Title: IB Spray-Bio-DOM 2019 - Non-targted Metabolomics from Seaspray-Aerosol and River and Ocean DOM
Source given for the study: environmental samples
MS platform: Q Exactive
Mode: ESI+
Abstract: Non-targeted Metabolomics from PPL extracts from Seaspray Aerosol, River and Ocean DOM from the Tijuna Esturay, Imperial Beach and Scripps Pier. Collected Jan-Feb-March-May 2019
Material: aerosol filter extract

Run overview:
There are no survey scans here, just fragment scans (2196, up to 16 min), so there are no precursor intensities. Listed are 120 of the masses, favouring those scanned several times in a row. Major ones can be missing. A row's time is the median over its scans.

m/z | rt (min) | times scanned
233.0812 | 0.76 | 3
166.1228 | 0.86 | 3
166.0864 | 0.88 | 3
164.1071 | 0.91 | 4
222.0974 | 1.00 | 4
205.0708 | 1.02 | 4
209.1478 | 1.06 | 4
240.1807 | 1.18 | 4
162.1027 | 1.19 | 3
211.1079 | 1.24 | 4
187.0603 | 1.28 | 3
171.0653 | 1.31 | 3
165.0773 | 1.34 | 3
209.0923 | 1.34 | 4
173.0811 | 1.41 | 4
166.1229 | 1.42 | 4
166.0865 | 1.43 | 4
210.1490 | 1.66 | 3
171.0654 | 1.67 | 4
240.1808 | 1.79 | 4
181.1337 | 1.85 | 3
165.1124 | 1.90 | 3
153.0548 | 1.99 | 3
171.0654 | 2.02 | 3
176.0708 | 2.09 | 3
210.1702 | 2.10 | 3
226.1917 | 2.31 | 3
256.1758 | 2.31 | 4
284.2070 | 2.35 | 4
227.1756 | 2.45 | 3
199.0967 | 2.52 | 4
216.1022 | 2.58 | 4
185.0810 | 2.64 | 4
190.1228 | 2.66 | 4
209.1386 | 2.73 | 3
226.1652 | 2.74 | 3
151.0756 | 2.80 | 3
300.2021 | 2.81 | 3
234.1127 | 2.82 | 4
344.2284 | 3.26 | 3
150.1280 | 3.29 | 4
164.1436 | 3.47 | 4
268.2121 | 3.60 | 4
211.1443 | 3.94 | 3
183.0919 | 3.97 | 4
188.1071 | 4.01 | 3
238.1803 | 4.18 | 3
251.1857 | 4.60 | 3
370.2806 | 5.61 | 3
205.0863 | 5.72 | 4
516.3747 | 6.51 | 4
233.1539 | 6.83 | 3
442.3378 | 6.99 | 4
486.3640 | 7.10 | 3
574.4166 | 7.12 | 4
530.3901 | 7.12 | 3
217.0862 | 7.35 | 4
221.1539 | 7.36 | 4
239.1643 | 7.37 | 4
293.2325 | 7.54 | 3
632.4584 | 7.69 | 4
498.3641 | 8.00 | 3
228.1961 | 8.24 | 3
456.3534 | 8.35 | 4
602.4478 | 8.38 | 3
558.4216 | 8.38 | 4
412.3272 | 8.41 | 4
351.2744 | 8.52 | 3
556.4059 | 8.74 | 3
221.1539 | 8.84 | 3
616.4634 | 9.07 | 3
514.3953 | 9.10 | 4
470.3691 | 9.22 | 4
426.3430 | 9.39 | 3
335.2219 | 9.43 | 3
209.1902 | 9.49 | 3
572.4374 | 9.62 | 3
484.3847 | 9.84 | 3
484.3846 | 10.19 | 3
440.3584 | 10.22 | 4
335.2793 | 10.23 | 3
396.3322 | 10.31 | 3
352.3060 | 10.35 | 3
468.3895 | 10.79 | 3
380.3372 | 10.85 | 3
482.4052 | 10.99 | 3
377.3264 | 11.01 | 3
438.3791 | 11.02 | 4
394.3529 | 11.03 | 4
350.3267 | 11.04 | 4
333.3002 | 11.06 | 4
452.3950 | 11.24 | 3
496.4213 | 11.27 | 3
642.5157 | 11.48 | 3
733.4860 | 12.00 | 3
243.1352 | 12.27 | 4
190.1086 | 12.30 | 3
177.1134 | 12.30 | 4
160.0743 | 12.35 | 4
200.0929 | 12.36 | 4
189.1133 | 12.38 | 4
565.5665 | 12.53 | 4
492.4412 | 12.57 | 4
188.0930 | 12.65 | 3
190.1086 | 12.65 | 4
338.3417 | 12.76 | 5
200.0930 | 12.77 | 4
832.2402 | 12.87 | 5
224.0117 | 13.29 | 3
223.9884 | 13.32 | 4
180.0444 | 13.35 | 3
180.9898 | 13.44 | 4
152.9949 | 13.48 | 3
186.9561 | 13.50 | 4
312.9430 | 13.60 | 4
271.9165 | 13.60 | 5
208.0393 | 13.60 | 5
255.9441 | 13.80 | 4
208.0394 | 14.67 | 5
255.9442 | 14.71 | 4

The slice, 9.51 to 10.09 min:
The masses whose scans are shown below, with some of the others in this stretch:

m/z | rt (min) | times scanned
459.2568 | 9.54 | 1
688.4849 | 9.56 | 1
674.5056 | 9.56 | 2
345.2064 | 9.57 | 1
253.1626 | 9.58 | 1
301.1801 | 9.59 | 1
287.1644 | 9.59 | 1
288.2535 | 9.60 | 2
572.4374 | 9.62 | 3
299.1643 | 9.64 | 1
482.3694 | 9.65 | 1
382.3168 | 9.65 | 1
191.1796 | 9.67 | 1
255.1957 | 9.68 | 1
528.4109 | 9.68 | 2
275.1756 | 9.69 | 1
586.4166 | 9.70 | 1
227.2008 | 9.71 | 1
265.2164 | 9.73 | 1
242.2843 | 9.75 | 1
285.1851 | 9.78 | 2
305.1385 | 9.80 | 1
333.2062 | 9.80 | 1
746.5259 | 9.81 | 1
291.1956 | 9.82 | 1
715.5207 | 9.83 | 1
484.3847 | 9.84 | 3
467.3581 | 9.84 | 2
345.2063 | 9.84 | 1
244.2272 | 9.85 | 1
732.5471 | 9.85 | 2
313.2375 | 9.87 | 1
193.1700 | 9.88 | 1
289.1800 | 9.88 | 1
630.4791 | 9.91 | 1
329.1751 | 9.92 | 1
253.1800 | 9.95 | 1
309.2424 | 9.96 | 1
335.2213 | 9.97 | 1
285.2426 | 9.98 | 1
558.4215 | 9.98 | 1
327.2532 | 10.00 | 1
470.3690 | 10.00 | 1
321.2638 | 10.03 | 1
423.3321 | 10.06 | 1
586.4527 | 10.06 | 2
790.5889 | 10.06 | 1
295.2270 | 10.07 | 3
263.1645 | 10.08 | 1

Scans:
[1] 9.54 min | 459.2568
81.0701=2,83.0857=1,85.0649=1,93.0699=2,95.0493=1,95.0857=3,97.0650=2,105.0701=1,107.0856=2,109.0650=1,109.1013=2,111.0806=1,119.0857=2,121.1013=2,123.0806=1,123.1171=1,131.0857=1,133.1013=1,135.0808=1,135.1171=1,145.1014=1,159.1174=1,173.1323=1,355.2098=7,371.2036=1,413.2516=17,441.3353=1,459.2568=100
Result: Likely formula C21H40O9 ([M+Na]+, ion C21H40NaO9+). Another ion of the same compound would help confirm this.
Peak assignments:
- 459.2568 precursor
- 413.2516 C20H38NaO7+ loss of CH2O2
- 371.2036 C17H32NaO7+ loss of C4H8O2
- 355.2098 C17H32NaO6+
- 173.1323 C13H17+
- 159.1174 C12H15+
- 145.1014 C11H13+
- 135.1171 C10H15+
- 135.0808 C9H11O+
- 133.1013 C10H13+
- 131.0857 C10H11+
- 123.1171 C9H15+
- 123.0806 C8H11O+
- 121.1013 C9H13+
- 119.0857 C9H11+
- 111.0806 C7H11O+
- 109.1013 C8H13+
- 109.0650 C7H9O+
- 107.0856 C8H11+
- 105.0701 C8H9+
- 97.0650 C6H9O+
- 95.0857 C7H11+
- 95.0493 C6H7O+
- 93.0699 C7H9+
- 85.0649 C5H9O+
- 83.0857 C6H11+
- 81.0701 C6H9+

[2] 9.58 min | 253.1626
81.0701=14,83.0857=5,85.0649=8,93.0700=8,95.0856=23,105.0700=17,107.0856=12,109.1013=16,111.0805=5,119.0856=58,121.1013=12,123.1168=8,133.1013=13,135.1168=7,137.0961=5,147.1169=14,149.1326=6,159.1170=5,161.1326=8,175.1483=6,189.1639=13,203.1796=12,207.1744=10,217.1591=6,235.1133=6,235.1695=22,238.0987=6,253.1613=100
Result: Ion formula probably C15H25OS+.
Peak assignments:
- 253.1613 precursor
- 217.1591 C15H21O+
- 207.1744 C14H23O+ loss of CH2S
- 203.1796 C15H23+ loss of H2OS
- 189.1639 C14H21+ loss of CH4OS
- 175.1483 C13H19+ loss of C2H6OS
- 161.1326 C12H17+ loss of C3H8OS
- 159.1170 C12H15+
- 149.1326 C11H17+
- 147.1169 C11H15+
- 137.0961 C9H13O+
- 135.1168 C10H15+
- 133.1013 C10H13+
- 123.1168 C9H15+
- 121.1013 C9H13+
- 119.0856 C9H11+
- 111.0805 C7H11O+
- 109.1013 C8H13+
- 107.0856 C8H11+
- 105.0700 C8H9+
- 95.0856 C7H11+
- 93.0700 C7H9+
- 85.0649 C5H9O+
- 83.0857 C6H11+
- 81.0701 C6H9+

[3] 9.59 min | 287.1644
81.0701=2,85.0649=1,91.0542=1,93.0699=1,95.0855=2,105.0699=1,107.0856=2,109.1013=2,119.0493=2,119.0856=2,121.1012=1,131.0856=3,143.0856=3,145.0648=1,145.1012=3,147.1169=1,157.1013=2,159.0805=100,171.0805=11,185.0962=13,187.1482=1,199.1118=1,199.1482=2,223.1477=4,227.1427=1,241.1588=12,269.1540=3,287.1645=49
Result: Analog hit: 1,4a-dimethyl-9-oxo-7-propan-2-yl-3,4,10,10a-tetrahydro-2H-phenanthrene-1-carboxylic acid | CC(C)c1ccc2c(c1)C(=O)CC1C(C)(C(=O)O)CCCC21C | [M+H]+ | delta -28.0313 | -C2H4. That gives C18H22O3 ([M+H]+). The scaffold is a hypothesis.
Peak assignments:
- 287.1645 precursor
- 241.1588 C17H21O+ loss of CH2O2
- 227.1427 C16H19O+ loss of C2H4O2
- 223.1477 C17H19+ loss of CH2O2 + H2O
- 199.1482 C15H19+ loss of C3H4O3
- 199.1118 C14H15O+ loss of C4H8O2
- 185.0962 C13H13O+
- 171.0805 C12H11O+
- 159.0805 C11H11O+
- 147.1169 C11H15+
- 145.1012 C11H13+
- 145.0648 C10H9O+
- 131.0856 C10H11+
- 119.0856 C9H11+
- 119.0493 C8H7O+
- 107.0856 C8H11+

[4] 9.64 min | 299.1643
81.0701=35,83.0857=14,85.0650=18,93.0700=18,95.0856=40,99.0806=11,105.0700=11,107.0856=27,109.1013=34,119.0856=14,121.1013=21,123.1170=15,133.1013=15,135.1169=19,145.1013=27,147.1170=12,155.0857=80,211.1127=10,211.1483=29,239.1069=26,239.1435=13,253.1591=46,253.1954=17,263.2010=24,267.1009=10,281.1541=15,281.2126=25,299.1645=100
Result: Composition C19H23O3+; not identified further.
Peak assignments:
- 299.1645 precursor
- 281.1541 C19H21O2+ loss of H2O
- 253.1591 C18H21O+ loss of CH2O2
- 239.1435 C17H19O+ loss of C2H4O2
- 239.1069 C16H15O2+ loss of C3H8O
- 211.1483 C16H19+ loss of C3H4O3
- 211.1127 C15H15O+ loss of C4H8O2
- 155.0857 C12H11+
- 147.1170 C11H15+
- 145.1013 C11H13+
- 135.1169 C10H15+
- 133.1013 C10H13+
- 123.1170 C9H15+
- 121.1013 C9H13+
- 119.0856 C9H11+
- 109.1013 C8H13+
- 107.0856 C8H11+
- 105.0700 C8H9+
- 99.0806 C6H11O+
- 95.0856 C7H11+
- 93.0700 C7H9+
- 85.0650 C5H9O+
- 83.0857 C6H11+
- 81.0701 C6H9+

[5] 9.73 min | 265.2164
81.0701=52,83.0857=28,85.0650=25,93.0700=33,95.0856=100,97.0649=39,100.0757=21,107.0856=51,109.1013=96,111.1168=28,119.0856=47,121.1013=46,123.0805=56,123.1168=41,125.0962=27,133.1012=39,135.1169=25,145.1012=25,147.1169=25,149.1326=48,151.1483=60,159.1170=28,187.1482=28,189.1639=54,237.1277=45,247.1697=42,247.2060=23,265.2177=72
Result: Composition C17H29O2+; not identified further.
Peak assignments:
- 265.2177 precursor
- 247.2060 C17H27O+ loss of H2O
- 189.1639 C14H21+ loss of C3H8O2
- 187.1482 C14H19+
- 151.1483 C11H19+
- 149.1326 C11H17+
- 147.1169 C11H15+
- 145.1012 C11H13+
- 135.1169 C10H15+
- 133.1012 C10H13+
- 125.0962 C8H13O+
- 123.1168 C9H15+
- 123.0805 C8H11O+
- 121.1013 C9H13+
- 119.0856 C9H11+
- 111.1168 C8H15+
- 109.1013 C8H13+
- 107.0856 C8H11+
- 97.0649 C6H9O+
- 95.0856 C7H11+
- 93.0700 C7H9+
- 85.0650 C5H9O+
- 83.0857 C6H11+
- 81.0701 C6H9+

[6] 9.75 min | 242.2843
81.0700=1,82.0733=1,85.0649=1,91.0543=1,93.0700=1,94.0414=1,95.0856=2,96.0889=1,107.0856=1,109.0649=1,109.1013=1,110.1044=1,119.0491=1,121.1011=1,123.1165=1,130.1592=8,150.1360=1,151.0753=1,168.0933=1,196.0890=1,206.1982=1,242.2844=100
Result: Composition C16H36N+; not identified further. Likely class: Organonitrogen compounds.
Peak assignments:
- 242.2844 precursor
- 130.1592 C8H20N+

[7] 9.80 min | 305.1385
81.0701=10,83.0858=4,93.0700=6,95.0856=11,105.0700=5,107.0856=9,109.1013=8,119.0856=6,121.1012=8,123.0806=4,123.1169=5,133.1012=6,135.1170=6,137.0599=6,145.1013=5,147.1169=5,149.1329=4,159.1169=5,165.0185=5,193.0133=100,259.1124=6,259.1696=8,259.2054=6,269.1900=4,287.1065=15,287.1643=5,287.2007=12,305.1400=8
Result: Ion formula probably C17H21O5+.
Peak assignments:
- 305.1400 precursor
- 193.0133 C9H5O5+
- 165.0185 C8H5O4+
- 159.1169 C12H15+
- 149.1329 C11H17+
- 147.1169 C11H15+
- 145.1013 C11H13+
- 137.0599 C8H9O2+
- 135.1170 C10H15+
- 133.1012 C10H13+
- 123.1169 C9H15+
- 123.0806 C8H11O+
- 121.1012 C9H13+
- 119.0856 C9H11+
- 109.1013 C8H13+
- 107.0856 C8H11+
- 105.0700 C8H9+
- 95.0856 C7H11+
- 93.0700 C7H9+
- 83.0858 C6H11+
- 81.0701 C6H9+

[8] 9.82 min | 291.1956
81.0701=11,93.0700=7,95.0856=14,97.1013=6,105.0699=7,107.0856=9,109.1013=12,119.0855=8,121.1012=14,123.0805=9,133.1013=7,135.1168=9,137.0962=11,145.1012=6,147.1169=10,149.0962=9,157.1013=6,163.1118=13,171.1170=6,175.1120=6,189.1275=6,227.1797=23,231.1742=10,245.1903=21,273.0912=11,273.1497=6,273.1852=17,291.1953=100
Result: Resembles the [M+H-H2O]+ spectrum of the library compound (C=C1CCC2C(C)(C(=O)O)CCCC2(C)C1CCC(=CCO)CO, m/z 319.2268); the precursor differs by -C2H4. That gives C18H27O3+. The scaffold is a hypothesis.
Peak assignments:
- 291.1953 precursor
- 273.1852 C18H25O2+ loss of H2O
- 245.1903 C17H25O+ loss of CH2O2
- 227.1797 C17H23+ loss of CH2O2 + H2O
- 171.1170 C13H15+
- 163.1118 C11H15O+
- 157.1013 C12H13+
- 149.0962 C10H13O+
- 147.1169 C11H15+
- 145.1012 C11H13+
- 137.0962 C9H13O+
- 135.1168 C10H15+
- 133.1013 C10H13+
- 123.0805 C8H11O+
- 121.1012 C9H13+
- 119.0855 C9H11+
- 109.1013 C8H13+
- 107.0856 C8H11+
- 105.0699 C8H9+
- 95.0856 C7H11+
- 93.0700 C7H9+
- 81.0701 C6H9+

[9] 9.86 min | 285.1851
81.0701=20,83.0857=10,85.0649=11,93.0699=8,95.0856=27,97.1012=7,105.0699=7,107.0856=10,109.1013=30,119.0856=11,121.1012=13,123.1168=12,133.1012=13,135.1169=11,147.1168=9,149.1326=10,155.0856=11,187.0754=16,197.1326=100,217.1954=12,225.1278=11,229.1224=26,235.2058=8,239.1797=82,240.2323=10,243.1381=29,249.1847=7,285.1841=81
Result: Composition C19H25O2+; not identified further.
Peak assignments:
- 285.1841 precursor
- 243.1381 C16H19O2+ loss of C3H6
- 239.1797 C18H23+ loss of CH2O2
- 229.1224 C15H17O2+ loss of C4H8
- 225.1278 C16H17O+ loss of C3H8O
- 197.1326 C15H17+ loss of C4H8O2
- 187.0754 C12H11O2+ loss of C7H14
- 155.0856 C12H11+
- 149.1326 C11H17+
- 147.1168 C11H15+
- 135.1169 C10H15+
- 133.1012 C10H13+
- 123.1168 C9H15+
- 121.1012 C9H13+
- 119.0856 C9H11+
- 109.1013 C8H13+
- 107.0856 C8H11+
- 105.0699 C8H9+
- 97.1012 C7H13+
- 95.0856 C7H11+
- 93.0699 C7H9+
- 85.0649 C5H9O+
- 83.0857 C6H11+
- 81.0701 C6H9+

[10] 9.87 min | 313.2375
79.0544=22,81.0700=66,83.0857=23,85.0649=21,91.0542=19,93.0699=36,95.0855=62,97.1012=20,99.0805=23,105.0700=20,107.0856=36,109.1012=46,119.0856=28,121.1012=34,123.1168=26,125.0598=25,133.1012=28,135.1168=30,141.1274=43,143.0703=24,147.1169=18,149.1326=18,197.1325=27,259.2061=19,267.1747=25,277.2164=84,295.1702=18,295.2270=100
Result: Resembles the [M+H-H2O]+ spectrum of FA 18:2;O3 (m/z 311.2217); the precursor differs by +H2. Ion formula C18H33O4+. The scaffold is a hypothesis.
Peak assignments:
- 295.2270 C18H31O3+ loss of H2O
- 277.2164 C18H29O2+ loss of 2 H2O
- 259.2061 C18H27O+ loss of 3 H2O
- 149.1326 C11H17+
- 147.1169 C11H15+
- 135.1168 C10H15+
- 133.1012 C10H13+
- 123.1168 C9H15+
- 121.1012 C9H13+
- 119.0856 C9H11+
- 109.1012 C8H13+
- 107.0856 C8H11+
- 105.0700 C8H9+
- 99.0805 C6H11O+
- 97.1012 C7H13+
- 95.0855 C7H11+
- 93.0699 C7H9+
- 91.0542 C7H7+
- 85.0649 C5H9O+
- 83.0857 C6H11+
- 81.0700 C6H9+
- 79.0544 C6H7+

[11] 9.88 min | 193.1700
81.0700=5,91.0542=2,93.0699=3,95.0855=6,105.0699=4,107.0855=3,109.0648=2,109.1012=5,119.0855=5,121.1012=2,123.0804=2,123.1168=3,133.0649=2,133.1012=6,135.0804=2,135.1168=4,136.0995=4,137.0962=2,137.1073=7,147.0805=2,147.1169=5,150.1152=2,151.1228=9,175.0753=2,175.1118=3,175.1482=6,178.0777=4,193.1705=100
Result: Ion formula probably C12H21N2+.
Peak assignments:
- 193.1705 precursor
- 151.1228 C9H15N2+ loss of C3H6
- 150.1152 C9H14N2+•
- 147.1169 C11H15+ loss of CH6N2
- 137.1073 C8H13N2+ loss of C4H8
- 136.0995 C8H12N2+•
- 135.1168 C10H15+ loss of C2H6N2
- 133.1012 C10H13+ loss of C2H8N2
- 123.1168 C9H15+ loss of C3H6N2
- 121.1012 C9H13+ loss of C3H8N2
- 119.0855 C9H11+ loss of C3H10N2
- 109.1012 C8H13+ loss of C4H8N2
- 107.0855 C8H11+ loss of C4H10N2
- 105.0699 C8H9+ loss of C4H12N2
- 95.0855 C7H11+ loss of C5H10N2
- 93.0699 C7H9+
- 91.0542 C7H7+
- 81.0700 C6H9+

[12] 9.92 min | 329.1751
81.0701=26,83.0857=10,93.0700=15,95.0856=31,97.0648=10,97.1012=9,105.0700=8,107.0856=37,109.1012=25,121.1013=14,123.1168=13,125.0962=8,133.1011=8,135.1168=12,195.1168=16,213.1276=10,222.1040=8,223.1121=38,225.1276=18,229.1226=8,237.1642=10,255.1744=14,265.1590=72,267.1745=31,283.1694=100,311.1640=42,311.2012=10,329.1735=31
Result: Composition C20H25O4+; not identified further.
Peak assignments:
- 329.1735 precursor
- 311.1640 C20H23O3+ loss of H2O
- 283.1694 C19H23O2+ loss of CH2O2
- 267.1745 C19H23O+ loss of CH2O3
- 265.1590 C19H21O+ loss of CH2O2 + H2O
- 255.1744 C18H23O+ loss of C2H2O3
- 237.1642 C18H21+ loss of C2H4O4
- 229.1226 C15H17O2+
- 225.1276 C16H17O+
- 223.1121 C16H15O+
- 213.1276 C15H17O+
- 195.1168 C15H15+
- 135.1168 C10H15+
- 133.1011 C10H13+
- 125.0962 C8H13O+
- 123.1168 C9H15+
- 121.1013 C9H13+
- 109.1012 C8H13+
- 107.0856 C8H11+
- 105.0700 C8H9+
- 97.1012 C7H13+
- 97.0648 C6H9O+
- 95.0856 C7H11+
- 93.0700 C7H9+
- 83.0857 C6H11+
- 81.0701 C6H9+

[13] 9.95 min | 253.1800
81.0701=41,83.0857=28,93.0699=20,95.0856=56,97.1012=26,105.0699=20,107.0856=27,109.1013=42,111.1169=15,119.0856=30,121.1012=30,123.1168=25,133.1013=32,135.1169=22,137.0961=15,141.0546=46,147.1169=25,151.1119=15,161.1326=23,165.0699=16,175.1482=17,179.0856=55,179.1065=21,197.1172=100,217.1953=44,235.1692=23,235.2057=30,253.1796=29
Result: Likely formula C15H24O3 ([M+H]+, ion C15H25O3+). This scan alone may not settle the call.
Peak assignments:
- 253.1796 precursor
- 235.1692 C15H23O2+ loss of H2O
- 197.1172 C11H17O3+ loss of C4H8
- 179.1065 C11H15O2+ loss of C4H10O
- 175.1482 C13H19+ loss of C2H6O3
- 161.1326 C12H17+ loss of C3H8O3
- 151.1119 C10H15O+
- 147.1169 C11H15+
- 141.0546 C7H9O3+
- 137.0961 C9H13O+
- 135.1169 C10H15+
- 133.1013 C10H13+
- 123.1168 C9H15+
- 121.1012 C9H13+
- 119.0856 C9H11+
- 111.1169 C8H15+
- 109.1013 C8H13+
- 107.0856 C8H11+
- 105.0699 C8H9+
- 97.1012 C7H13+
- 95.0856 C7H11+
- 93.0699 C7H9+
- 83.0857 C6H11+
- 81.0701 C6H9+

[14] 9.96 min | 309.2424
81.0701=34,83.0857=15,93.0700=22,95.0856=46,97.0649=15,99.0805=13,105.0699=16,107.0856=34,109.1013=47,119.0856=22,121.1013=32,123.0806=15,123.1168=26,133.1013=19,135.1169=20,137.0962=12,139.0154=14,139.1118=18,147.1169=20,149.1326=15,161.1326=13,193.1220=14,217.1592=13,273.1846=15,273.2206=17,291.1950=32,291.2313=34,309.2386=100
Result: Level 3: related to FA 20:3, with +O -CH2 (+1.9793 Da). Likely C19H32O3, observed as [M+H]+. Treat the relationship as a lead only.
Peak assignments:
- 291.2313 C19H31O2+ loss of H2O
- 193.1220 C12H17O2+
- 161.1326 C12H17+
- 149.1326 C11H17+
- 147.1169 C11H15+
- 139.1118 C9H15O+
- 137.0962 C9H13O+
- 135.1169 C10H15+
- 133.1013 C10H13+
- 123.1168 C9H15+
- 123.0806 C8H11O+
- 121.1013 C9H13+
- 119.0856 C9H11+
- 109.1013 C8H13+
- 107.0856 C8H11+
- 105.0699 C8H9+
- 99.0805 C6H11O+
- 97.0649 C6H9O+
- 95.0856 C7H11+
- 93.0700 C7H9+
- 83.0857 C6H11+
- 81.0701 C6H9+

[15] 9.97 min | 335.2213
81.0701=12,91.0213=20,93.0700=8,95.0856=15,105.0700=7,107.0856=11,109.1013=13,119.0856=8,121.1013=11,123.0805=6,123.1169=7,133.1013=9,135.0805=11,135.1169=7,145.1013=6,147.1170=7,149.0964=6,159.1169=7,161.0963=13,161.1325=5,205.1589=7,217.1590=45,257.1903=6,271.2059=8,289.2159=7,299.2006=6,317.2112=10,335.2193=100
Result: Mass differences fit H2O to 317.2112, 2 H2O to 299.2006, CH2O2 to 289.2159, CH2O2 + H2O to 271.2059. Low-mass fragments fit 161.1325 C12H17+, 159.1169 C12H15+, 149.0964 C10H13O+, 147.1170 C11H15+, 145.1013 C11H13+, 135.1169 C10H15+, 135.0805 C9H11O+, 133.1013 C10H13+, 123.1169 C9H15+, 123.0805 C8H11O+, 121.1013 C9H13+, 119.0856 C9H11+, 109.1013 C8H13+, 107.0856 C8H11+, 105.0700 C8H9+, 95.0856 C7H11+, 93.0700 C7H9+, 81.0701 C6H9+.

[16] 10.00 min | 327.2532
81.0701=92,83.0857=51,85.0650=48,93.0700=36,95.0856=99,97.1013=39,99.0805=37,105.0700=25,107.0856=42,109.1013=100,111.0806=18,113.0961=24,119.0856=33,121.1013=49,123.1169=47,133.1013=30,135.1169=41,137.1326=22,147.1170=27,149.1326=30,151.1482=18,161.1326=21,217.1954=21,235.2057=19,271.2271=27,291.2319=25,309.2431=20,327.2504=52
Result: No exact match. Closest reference: FA 18:1;O2 ([M+H-H2O]+ 297.2424), shifted by +30.0106 (+CH2O). Ion formula C19H35O4+. The link is tentative.
Peak assignments:
- 327.2504 precursor
- 309.2431 C19H33O3+ loss of H2O
- 291.2319 C19H31O2+ loss of 2 H2O
- 161.1326 C12H17+
- 151.1482 C11H19+
- 149.1326 C11H17+
- 147.1170 C11H15+
- 137.1326 C10H17+
- 135.1169 C10H15+
- 133.1013 C10H13+
- 123.1169 C9H15+
- 121.1013 C9H13+
- 119.0856 C9H11+
- 113.0961 C7H13O+
- 111.0806 C7H11O+
- 109.1013 C8H13+
- 107.0856 C8H11+
- 105.0700 C8H9+
- 99.0805 C6H11O+
- 97.1013 C7H13+
- 95.0856 C7H11+
- 93.0700 C7H9+
- 85.0650 C5H9O+
- 83.0857 C6H11+
- 81.0701 C6H9+

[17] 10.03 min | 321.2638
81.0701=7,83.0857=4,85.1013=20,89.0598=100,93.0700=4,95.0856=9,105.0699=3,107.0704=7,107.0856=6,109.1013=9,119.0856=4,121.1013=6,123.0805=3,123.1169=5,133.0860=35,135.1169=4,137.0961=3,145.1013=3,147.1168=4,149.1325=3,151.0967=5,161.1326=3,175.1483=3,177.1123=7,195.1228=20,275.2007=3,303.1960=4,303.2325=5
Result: Tentatively 2-[2-[2-(2-nonoxyethoxy)ethoxy]ethoxy]ethanol, CCCCCCCCCOCCOCCOCCOCCO or a related isomer (C17H36O5, [M+H]+).
Possible structures for C17H36O5 [M+H]+ (probability):
- 2-[2-[2-(2-nonoxyethoxy)ethoxy]ethoxy]ethanol, CCCCCCCCCOCCOCCOCCOCCO (20%)
- none of these (80%)
Peak assignments:
- 195.1228 C8H19O5+
- 151.0967 C6H15O4+
- 123.1169 C9H15+
- 121.1013 C9H13+
- 119.0856 C9H11+
- 109.1013 C8H13+
- 107.0856 C8H11+
- 107.0704 C4H11O3+
- 95.0856 C7H11+
- 93.0700 C7H9+
- 85.1013 C6H13+
- 81.0701 C6H9+

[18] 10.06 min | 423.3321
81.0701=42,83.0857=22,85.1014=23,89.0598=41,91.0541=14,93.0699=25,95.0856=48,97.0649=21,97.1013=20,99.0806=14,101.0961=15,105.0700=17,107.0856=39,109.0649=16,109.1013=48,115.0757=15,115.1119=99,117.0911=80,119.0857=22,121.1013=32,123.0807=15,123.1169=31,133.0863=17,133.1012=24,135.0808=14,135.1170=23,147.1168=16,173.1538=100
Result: Likely formula C22H46O7 ([M+H]+, ion C22H47O7+).
Possible structures for C22H46O7 [M+H]+ (probability):
- CCCCOCC(C)OCC(C)OCC(C)OCC(C)OCC(C)OCC(C)O (10%)
- CC(C)COC(C)COC(C)COC(C)COC(C)COC(C)COC(C)CO (7%)
- CCCCOC(C)COC(C)COC(C)COC(C)COC(C)COC(C)CO (6%)
- none of these (77%)
Peak assignments:
- 173.1538 C10H21O2+
- 147.1168 C11H15+
- 135.1170 C10H15+
- 135.0808 C9H11O+
- 133.1012 C10H13+
- 133.0863 C6H13O3+
- 123.1169 C9H15+
- 123.0807 C8H11O+
- 121.1013 C9H13+
- 119.0857 C9H11+
- 117.0911 C6H13O2+
- 115.1119 C7H15O+
- 115.0757 C6H11O2+
- 109.1013 C8H13+
- 109.0649 C7H9O+
- 107.0856 C8H11+
- 105.0700 C8H9+
- 101.0961 C6H13O+
- 99.0806 C6H11O+
- 97.1013 C7H13+
- 97.0649 C6H9O+
- 95.0856 C7H11+
- 93.0699 C7H9+
- 91.0541 C7H7+
- 89.0598 C4H9O2+
- 85.1014 C6H13+
- 83.0857 C6H11+
- 81.0701 C6H9+

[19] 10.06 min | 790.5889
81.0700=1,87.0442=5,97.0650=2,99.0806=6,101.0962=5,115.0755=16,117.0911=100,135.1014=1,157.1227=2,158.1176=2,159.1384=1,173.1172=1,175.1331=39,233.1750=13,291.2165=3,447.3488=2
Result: [M+NH4]+ of C39H80O14, probably CC(O)COC(C)COC(C)COC(C)COC(C)COC(C)COC(C)COC(C)COC(C)COC(C)COC(C)COC(C)COC(C)CO. Likely class: Organooxygen compounds.
Possible structures for C39H80O14 [M+NH4]+ (probability):
- CC(O)COC(C)COC(C)COC(C)COC(C)COC(C)COC(C)COC(C)COC(C)COC(C)COC(C)COC(C)COC(C)CO (76%)
- none of these (24%)
Peak assignments:
- 233.1750 C12H25O4+
- 175.1331 C9H19O3+
- 117.0911 C6H13O2+
- 115.0755 C6H11O2+
- 101.0962 C6H13O+
- 99.0806 C6H11O+
- 87.0442 C4H7O2+

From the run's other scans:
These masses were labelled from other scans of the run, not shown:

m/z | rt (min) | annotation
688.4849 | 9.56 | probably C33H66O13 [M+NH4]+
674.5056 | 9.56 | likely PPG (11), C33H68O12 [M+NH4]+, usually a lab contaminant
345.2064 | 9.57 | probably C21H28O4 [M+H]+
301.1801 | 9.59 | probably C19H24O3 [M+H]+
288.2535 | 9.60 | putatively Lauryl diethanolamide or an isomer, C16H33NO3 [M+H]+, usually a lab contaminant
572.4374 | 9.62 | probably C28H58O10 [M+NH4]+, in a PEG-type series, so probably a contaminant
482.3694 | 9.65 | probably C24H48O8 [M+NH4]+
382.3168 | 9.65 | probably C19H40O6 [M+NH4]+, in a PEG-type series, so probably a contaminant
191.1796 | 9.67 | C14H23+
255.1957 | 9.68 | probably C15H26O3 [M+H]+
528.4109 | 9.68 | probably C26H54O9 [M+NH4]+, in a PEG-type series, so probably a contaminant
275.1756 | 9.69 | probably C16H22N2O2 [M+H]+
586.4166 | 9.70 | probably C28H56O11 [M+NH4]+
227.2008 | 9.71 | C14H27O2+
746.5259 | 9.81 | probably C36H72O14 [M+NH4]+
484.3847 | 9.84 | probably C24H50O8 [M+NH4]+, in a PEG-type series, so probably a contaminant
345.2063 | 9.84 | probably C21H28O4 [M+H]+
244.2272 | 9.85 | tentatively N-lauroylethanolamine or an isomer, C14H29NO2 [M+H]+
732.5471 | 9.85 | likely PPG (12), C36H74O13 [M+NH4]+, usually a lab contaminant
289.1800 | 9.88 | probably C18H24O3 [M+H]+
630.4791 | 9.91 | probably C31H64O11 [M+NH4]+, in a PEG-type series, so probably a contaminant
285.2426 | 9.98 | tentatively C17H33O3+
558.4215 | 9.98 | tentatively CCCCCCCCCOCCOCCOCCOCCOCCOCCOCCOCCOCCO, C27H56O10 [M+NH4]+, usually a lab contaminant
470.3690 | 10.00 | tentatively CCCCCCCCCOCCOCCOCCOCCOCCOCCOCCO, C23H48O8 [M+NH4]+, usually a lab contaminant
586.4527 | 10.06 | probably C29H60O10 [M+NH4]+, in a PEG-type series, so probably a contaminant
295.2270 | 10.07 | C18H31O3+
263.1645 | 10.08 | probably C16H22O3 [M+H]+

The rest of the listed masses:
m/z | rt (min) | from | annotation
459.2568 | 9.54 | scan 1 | probably C21H40O9 [M+Na]+
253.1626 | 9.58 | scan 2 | tentatively C15H25OS+
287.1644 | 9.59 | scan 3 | probably C18H22O3 [M+H]+
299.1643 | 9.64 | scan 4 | C19H23O3+
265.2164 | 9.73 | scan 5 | C17H29O2+
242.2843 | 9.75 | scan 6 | C16H36N+
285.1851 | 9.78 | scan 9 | C19H25O2+
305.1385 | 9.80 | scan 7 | tentatively C17H21O5+
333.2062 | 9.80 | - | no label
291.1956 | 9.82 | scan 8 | C18H27O3+
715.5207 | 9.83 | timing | probably [M+H]+ of the molecule that gives 732.5471 (likely PPG (12)), usually a lab contaminant
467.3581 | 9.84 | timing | probably [M+H]+ of the molecule that gives 484.3847 (C24H50O8), in a PEG-type series, so probably a contaminant
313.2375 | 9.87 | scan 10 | C18H33O4+
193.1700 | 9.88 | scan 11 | tentatively C12H21N2+
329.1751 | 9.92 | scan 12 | C20H25O4+
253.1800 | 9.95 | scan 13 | probably C15H24O3 [M+H]+
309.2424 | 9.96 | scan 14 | probably C19H32O3 [M+H]+
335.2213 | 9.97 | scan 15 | no label
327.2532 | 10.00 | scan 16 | C19H35O4+
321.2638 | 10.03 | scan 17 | tentatively 2-[2-[2-(2-nonoxyethoxy)ethoxy]ethoxy]ethanol or an isomer, C17H36O5 [M+H]+, usually a lab contaminant
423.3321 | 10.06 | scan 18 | probably C22H46O7 [M+H]+, in a PEG-type series, so probably a contaminant
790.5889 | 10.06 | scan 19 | likely CC(O)COC(C)COC(C)COC(C)COC(C)COC(C)COC(C)COC(C)COC(C)COC(C)COC(C)COC(C)COC(C)CO, C39H80O14 [M+NH4]+, usually a lab contaminant

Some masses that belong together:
- At 9.84 min, 2 masses probably come from one molecule, C24H50O8, in a PEG-type series, so probably a contaminant: 484.3847 [M+NH4]+ and 467.3581 [M+H]+.
- At 9.85 min, 2 masses probably come from one molecule, likely PPG (12) (C36H74O13), usually a lab contaminant: 732.5471 [M+NH4]+ and 715.5207 [M+H]+.